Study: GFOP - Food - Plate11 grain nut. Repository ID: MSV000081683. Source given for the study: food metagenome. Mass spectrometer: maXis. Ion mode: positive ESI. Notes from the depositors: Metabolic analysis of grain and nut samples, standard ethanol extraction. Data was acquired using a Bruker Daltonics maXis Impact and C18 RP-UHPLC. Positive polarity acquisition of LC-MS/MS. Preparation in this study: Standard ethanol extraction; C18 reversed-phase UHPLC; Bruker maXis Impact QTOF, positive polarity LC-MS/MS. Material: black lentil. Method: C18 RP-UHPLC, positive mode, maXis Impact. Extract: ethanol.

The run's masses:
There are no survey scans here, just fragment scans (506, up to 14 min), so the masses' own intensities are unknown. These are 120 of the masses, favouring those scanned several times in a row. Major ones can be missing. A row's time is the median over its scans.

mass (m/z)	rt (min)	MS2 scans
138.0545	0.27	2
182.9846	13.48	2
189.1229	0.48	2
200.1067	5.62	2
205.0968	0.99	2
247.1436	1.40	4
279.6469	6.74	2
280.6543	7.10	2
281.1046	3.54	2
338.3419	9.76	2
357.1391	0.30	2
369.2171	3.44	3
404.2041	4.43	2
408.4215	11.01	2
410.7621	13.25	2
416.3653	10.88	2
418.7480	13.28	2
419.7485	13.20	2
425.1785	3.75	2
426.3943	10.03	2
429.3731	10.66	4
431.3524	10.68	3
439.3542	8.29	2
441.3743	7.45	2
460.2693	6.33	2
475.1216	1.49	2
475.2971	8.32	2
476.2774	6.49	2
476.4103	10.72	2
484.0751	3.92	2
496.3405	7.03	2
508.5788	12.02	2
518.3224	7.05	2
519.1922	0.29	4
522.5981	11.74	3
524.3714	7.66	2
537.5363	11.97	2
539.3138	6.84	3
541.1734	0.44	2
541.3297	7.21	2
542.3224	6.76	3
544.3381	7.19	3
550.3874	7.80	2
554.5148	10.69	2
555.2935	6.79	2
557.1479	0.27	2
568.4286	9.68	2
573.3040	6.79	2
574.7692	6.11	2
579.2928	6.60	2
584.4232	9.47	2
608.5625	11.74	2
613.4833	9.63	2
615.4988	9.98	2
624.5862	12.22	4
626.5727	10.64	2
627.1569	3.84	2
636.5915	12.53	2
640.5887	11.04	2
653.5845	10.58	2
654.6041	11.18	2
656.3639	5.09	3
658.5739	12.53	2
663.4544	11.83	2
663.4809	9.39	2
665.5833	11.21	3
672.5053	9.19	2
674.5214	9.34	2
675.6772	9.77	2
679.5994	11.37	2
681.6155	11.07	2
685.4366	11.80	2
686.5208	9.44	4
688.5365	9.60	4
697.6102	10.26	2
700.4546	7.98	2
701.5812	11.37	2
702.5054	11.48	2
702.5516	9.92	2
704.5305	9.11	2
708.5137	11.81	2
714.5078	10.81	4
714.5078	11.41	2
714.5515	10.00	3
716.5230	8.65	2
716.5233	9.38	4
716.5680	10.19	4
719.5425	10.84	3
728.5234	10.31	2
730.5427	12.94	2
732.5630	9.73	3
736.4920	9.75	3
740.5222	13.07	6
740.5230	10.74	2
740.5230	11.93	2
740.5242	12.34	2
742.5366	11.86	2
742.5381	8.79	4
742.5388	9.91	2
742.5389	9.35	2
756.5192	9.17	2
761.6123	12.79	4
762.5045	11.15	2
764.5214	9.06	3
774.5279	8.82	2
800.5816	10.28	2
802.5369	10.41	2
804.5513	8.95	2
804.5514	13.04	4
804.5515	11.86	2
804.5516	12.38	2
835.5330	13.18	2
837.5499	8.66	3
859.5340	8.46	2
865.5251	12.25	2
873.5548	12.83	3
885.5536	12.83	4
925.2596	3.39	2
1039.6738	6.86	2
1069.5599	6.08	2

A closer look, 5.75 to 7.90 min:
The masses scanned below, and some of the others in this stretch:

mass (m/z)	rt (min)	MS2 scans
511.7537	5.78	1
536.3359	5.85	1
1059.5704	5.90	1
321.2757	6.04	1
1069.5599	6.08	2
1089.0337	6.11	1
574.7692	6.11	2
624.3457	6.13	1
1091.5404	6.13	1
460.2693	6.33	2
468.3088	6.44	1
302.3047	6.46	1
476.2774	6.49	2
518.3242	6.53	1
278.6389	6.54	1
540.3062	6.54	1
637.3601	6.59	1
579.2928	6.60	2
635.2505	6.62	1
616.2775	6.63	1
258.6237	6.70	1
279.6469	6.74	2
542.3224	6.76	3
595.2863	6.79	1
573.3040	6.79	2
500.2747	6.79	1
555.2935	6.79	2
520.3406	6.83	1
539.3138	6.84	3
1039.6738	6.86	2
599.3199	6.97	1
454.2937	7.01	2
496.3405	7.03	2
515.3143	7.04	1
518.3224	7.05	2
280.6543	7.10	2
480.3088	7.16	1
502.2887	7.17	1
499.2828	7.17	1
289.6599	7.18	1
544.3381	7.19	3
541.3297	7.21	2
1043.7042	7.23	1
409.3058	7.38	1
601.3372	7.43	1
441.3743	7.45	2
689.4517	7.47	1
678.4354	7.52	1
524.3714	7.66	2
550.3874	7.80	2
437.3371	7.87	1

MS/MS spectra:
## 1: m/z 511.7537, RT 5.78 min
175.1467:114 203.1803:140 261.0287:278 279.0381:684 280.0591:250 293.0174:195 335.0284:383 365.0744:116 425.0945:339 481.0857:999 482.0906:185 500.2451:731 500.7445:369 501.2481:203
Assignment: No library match. No formula scored well.

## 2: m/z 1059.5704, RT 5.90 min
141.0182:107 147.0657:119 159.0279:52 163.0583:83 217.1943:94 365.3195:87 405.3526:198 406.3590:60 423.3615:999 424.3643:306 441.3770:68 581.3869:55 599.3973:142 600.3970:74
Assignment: C53H87O21+; most likely C53H86O21 as [M+H]+. No structure assigned. Estimated probability 0.88.

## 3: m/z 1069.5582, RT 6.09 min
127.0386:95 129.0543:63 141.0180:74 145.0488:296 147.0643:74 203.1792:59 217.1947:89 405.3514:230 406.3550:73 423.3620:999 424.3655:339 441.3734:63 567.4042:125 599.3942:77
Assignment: Likely Soyasaponin bg, CC1=C(O)C(=O)CC(OC2CC(C)(C)CC3C4=CCC5C6(C)CCC(OC7OC(C(=O)O)C(O)C(O)C7OC7OC(CO)C(O)C(O)C7OC7OC(C)C(O)C(O)C7O)C(C)(CO)C6CCC5(C)C4(C)CCC23C)O1 or a close isomer (C54H84O21, [M+H]+). Estimated probability 0.72.

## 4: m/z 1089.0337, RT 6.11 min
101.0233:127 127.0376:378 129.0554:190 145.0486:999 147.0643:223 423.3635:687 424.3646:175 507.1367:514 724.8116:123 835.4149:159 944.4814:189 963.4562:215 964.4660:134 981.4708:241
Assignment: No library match. No formula scored well. Fragments with one fitting formula: 129.0554 C6H9O3+, 101.0233 C4H5O3+.

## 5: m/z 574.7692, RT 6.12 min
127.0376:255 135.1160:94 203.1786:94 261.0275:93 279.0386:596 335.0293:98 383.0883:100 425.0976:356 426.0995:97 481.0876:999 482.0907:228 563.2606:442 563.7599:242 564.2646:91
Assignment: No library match. No formula scored well. Fragments with one fitting formula: 135.1160 C10H15+.

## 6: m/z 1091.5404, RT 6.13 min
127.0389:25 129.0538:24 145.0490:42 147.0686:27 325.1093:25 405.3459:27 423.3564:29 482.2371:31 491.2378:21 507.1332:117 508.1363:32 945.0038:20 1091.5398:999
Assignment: Comes out with scan 3, and the two masses fit one molecule, C54H84O21, as [M+H]+ there and [M+Na]+ here. [M+Na]+ of C54H84O21; a weak lead is Soyasaponin bg, CC1=C(O)C(=O)CC(OC2CC(C)(C)CC3C4=CCC5C6(C)CCC(OC7OC(C(=O)O)C(O)C(O)C7OC7OC(CO)C(O)C(O)C7OC7OC(C)C(O)C(O)C7O)C(C)(CO)C6CCC5(C)C4(C)CCC23C)O1 or something close to it. Another ion of the same compound would help confirm this. Estimated probability 0.67.

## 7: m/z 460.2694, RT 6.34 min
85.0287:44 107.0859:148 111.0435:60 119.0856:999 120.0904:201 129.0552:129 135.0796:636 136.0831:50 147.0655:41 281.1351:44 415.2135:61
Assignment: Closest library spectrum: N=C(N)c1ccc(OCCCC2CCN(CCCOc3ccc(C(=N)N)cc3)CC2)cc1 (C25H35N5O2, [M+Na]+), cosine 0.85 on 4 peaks; too weak to name it. No formula scored well. Fragments with one fitting formula: 129.0552 C6H9O3+, 119.0856 C9H11+, 107.0859 C8H11+.

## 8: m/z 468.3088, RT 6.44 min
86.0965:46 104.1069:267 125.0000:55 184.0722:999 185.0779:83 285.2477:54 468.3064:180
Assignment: Fragments are those of a lysophosphatidylcholine. Mass fits LPC 14:0, C22H46NO7P, as [M+H]+. Branching and the place of the chain on the backbone are not determined.

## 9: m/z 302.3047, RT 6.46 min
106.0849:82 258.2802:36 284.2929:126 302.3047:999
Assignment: Fragments: 284.2929 C18H38NO+, 258.2802 C16H36NO+. Ion formula C18H40NO2+; adduct and structure open. Estimated probability 1.00.

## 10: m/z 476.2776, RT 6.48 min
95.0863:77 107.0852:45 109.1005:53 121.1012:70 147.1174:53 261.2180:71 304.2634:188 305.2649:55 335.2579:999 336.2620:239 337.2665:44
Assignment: Fragments are those of a lysophosphatidylethanolamine. Mass fits LPE 18:3, C23H42NO7P, as [M+H]+.

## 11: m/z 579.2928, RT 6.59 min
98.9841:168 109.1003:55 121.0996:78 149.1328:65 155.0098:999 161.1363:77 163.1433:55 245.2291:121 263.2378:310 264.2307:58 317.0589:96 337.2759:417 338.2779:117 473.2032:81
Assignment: Peaks explained: 263.2378 C18H31O+, 155.0098 C3H8O5P+, 149.1328 C11H17+, 109.1003 C8H13+, 98.9841 H4O4P+. Best ion formula, uncertain: C27H48O11P+. Estimated probability 0.80. Class: Glycerophospholipids.

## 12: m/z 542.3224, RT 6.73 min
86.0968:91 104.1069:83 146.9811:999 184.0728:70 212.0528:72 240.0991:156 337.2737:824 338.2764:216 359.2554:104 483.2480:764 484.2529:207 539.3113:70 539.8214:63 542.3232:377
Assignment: C26H50NNaO7P+; most likely C26H50NO7P as [M+Na]+. No structure assigned. Estimated probability 0.98. Class: Glycerophospholipids.

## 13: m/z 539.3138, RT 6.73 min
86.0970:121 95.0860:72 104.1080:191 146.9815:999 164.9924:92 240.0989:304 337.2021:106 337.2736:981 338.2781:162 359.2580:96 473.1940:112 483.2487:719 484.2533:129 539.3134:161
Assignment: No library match. No formula scored well. Mass differences fit C4H8 to 483.2487. Fragments with one fitting formula: 95.0860 C7H11+, 86.0970 C5H12N+.

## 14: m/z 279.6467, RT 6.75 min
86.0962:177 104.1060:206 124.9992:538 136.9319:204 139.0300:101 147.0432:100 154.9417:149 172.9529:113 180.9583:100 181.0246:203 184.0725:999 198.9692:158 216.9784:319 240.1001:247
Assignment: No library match. No formula scored well.

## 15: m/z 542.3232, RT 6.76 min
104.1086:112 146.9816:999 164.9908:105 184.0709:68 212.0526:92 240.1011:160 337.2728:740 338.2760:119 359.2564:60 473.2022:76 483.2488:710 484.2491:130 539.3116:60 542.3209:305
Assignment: Peaks explained: 483.2488 C23H41NaO7P+, 240.1011 C15H14NO2+, 146.9816 C2H5NaO4P+. C26H50NNaO7P+; most likely C26H50NO7P as [M+Na]+. No structure assigned. Estimated probability 0.99. Class: Glycerophospholipids.

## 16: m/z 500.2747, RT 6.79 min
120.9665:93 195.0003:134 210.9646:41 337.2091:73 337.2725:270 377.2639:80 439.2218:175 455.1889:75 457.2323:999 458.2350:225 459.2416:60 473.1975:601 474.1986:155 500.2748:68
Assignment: C23H44NNaO7P+; most likely C23H44NO7P as [M+Na]+. No structure assigned. Estimated probability 0.98.

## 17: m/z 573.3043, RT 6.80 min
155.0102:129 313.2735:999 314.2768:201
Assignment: Peaks explained: 313.2735 C19H37O3+, 155.0102 C3H8O5P+. Likely the lipid LPI 16:0 (C25H49O12P, [M+H]+). Estimated probability 0.90.

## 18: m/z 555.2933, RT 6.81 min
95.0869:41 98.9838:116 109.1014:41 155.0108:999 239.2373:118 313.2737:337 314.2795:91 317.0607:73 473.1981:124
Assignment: Likely the lipid LPI 16:0 (C25H49O12P, [M+H-H2O]+). Estimated probability 0.74.

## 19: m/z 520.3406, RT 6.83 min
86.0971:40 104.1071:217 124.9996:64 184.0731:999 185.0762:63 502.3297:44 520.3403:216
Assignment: Elutes with scan 12, and together they fit one molecule, C26H50NO7P, as [M+Na]+ there and [M+H]+ here. lysophosphatidylcholine; LPC 18:2; C26H50NO7P; [M+H]+.

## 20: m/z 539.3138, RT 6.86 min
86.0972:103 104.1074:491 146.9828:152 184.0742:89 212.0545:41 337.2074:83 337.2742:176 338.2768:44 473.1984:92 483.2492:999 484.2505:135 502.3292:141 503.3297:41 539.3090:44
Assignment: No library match. No formula scored well. Mass differences fit C4H8 to 483.2492. Fragments with one fitting formula: 104.1074 C5H14NO+, 86.0972 C5H12N+.

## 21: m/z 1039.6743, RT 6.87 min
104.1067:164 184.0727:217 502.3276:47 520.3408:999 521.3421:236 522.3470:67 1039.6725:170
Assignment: Appears at about the same time as scan 19, and the two masses fit one molecule, C26H50NO7P, as [M+H]+ there and [2M+H]+ here. The ion is then C52H101N2O14P2+.

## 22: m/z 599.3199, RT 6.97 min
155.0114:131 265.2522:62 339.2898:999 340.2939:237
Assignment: Assigned product ions: 339.2898 C21H39O3+, 265.2522 C18H33O+. C27H52O12P+; most likely C27H51O12P as [M+H]+. No structure assigned. Estimated probability 0.99. Class: Glycerophospholipids.

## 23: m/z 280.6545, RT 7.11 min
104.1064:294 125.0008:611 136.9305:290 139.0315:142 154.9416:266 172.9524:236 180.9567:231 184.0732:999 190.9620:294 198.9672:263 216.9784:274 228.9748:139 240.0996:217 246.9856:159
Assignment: Reads as inorganic or metal-containing ion. A better scan would help confirm this. Estimated probability 0.66.

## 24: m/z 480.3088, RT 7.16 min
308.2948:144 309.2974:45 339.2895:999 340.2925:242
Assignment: Peaks explained: 339.2895 C21H39O3+, 308.2948 C20H38NO+. Lipid: LPE 18:1 (C23H46NO7P, [M+H]+).

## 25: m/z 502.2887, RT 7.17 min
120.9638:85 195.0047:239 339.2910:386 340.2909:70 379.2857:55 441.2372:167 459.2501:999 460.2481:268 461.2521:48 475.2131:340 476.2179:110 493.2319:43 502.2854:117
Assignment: Comes out with scan 24, and together they fit one molecule, C23H46NO7P, as [M+H]+ there and [M+Na]+ here. The ion is then C23H46NNaO7P+.

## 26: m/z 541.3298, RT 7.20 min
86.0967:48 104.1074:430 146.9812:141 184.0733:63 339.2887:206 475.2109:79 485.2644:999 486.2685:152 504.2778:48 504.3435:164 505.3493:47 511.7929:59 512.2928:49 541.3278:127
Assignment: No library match. No formula scored well. Mass differences fit C4H8 to 485.2644. Fragments with one fitting formula: 104.1074 C5H14NO+.

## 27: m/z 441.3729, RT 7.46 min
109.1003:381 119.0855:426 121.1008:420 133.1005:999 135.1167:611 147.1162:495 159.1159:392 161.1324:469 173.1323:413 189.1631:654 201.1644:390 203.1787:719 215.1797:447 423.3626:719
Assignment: Ion formula C30H49O2+; adduct and structure open. Estimated probability 1.00. Class: Prenol lipids.

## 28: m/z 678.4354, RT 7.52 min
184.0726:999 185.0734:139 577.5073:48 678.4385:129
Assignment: Best ion formula, uncertain: C34H65NO10P+. Estimated probability 0.54.

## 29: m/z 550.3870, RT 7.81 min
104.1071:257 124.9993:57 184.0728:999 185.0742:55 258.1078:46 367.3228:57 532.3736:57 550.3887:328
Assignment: Peaks explained: 532.3736 C28H55NO6P+, 184.0728 C5H15NO4P+, 124.9993 C2H6O4P+, 104.1071 C5H14NO+. Lipid: LPC 20:1 (C28H56NO7P, [M+H]+).

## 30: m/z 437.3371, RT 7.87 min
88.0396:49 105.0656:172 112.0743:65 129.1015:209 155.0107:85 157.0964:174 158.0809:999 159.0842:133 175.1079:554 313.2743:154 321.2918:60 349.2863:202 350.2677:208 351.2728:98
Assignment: Assigned product ions: 175.1079 C7H15N2O3+, 158.0809 C7H12NO3+. A weak lead: FA 18:2 amide of theanine, C25H44N2O4, [M+H]+. Estimated probability 0.52.

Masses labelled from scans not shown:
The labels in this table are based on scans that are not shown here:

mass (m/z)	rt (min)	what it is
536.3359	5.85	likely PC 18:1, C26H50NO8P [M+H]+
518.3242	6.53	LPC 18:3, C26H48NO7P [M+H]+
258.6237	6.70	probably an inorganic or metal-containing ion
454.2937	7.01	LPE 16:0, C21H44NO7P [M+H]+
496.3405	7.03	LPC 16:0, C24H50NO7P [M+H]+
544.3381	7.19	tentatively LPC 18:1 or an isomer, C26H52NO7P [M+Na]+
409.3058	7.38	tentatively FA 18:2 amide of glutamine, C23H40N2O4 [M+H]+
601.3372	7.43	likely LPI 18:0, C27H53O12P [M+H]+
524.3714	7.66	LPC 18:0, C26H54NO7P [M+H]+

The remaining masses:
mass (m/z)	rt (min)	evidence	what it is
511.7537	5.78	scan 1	no label
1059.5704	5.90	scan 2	probably C53H86O21 [M+H]+
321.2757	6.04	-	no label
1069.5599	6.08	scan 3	likely Soyasaponin bg or an isomer, C54H84O21 [M+H]+
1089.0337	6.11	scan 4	no label
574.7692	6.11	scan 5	no label
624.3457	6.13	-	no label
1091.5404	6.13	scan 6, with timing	probably [M+Na]+ of the molecule that gives 1069.5599 (likely Soyasaponin bg or an isomer)
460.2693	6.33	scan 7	no label
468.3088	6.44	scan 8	LPC 14:0, C22H46NO7P [M+H]+
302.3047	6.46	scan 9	C18H40NO2+
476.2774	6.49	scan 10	LPE 18:3, C23H42NO7P [M+H]+
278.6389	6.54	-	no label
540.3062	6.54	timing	probably [M+Na]+ of the molecule that gives 518.3242 (LPC 18:3)
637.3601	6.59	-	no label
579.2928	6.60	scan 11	tentatively C27H48O11P+
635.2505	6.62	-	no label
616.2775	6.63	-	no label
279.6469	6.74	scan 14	no label
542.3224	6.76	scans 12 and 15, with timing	probably [M+Na]+ of the molecule that gives 520.3406 (LPC 18:2)
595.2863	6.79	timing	probably [M+Na]+ of the molecule that gives 573.3040 (likely LPI 16:0)
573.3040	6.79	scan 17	likely LPI 16:0, C25H49O12P [M+H]+
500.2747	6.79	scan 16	probably C23H44NO7P [M+Na]+
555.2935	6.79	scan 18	likely LPI 16:0, C25H49O12P [M+H-H2O]+
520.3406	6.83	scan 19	LPC 18:2, C26H50NO7P [M+H]+
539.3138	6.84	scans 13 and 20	no label
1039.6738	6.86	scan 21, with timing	probably [2M+H]+ of the molecule that gives 520.3406 (LPC 18:2)
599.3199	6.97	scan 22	probably C27H51O12P [M+H]+
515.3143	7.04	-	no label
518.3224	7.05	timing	probably [M+Na]+ of the molecule that gives 496.3405 (LPC 16:0)
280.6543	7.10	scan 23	probably an inorganic or metal-containing ion
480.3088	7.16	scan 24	LPE 18:1, C23H46NO7P [M+H]+
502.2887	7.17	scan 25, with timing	probably [M+Na]+ of the molecule that gives 480.3088 (LPE 18:1)
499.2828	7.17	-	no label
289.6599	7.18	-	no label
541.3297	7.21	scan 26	no label
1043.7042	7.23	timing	probably [2M+H]+ of the molecule that gives 544.3381 (tentatively LPC 18:1 or an isomer)
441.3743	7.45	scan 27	C30H49O2+
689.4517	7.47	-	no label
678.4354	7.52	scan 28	tentatively C34H65NO10P+
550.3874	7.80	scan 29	LPC 20:1, C28H56NO7P [M+H]+
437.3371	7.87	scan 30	tentatively FA 18:2 amide of theanine, C25H44N2O4 [M+H]+

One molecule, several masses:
- At 6.08 min, 2 masses probably come from one molecule, likely Soyasaponin bg or an isomer (C54H84O21): 1069.5599 [M+H]+ and 1091.5404 [M+Na]+.
- At 6.53 min, 2 masses probably come from one molecule, LPC 18:3 (C26H48NO7P): 518.3242 [M+H]+ and 540.3062 [M+Na]+.
- At 6.79 min, 2 masses probably come from one molecule, likely LPI 16:0 (C25H49O12P): 573.3040 [M+H]+ and 595.2863 [M+Na]+.
- At 6.83 min, 3 masses probably come from one molecule, LPC 18:2 (C26H50NO7P): 520.3406 [M+H]+, 542.3224 [M+Na]+ and 1039.6738 [2M+H]+.
- At 7.03 min, 2 masses probably come from one molecule, LPC 16:0 (C24H50NO7P): 496.3405 [M+H]+ and 518.3224 [M+Na]+.
- At 7.16 min, 2 masses probably come from one molecule, LPE 18:1 (C23H46NO7P): 480.3088 [M+H]+ and 502.2887 [M+Na]+.
- At 7.19 min, 2 masses probably come from one molecule, tentatively LPC 18:1 or an isomer (C26H52NO7P): 544.3381 [M+Na]+ and 1043.7042 [2M+H]+.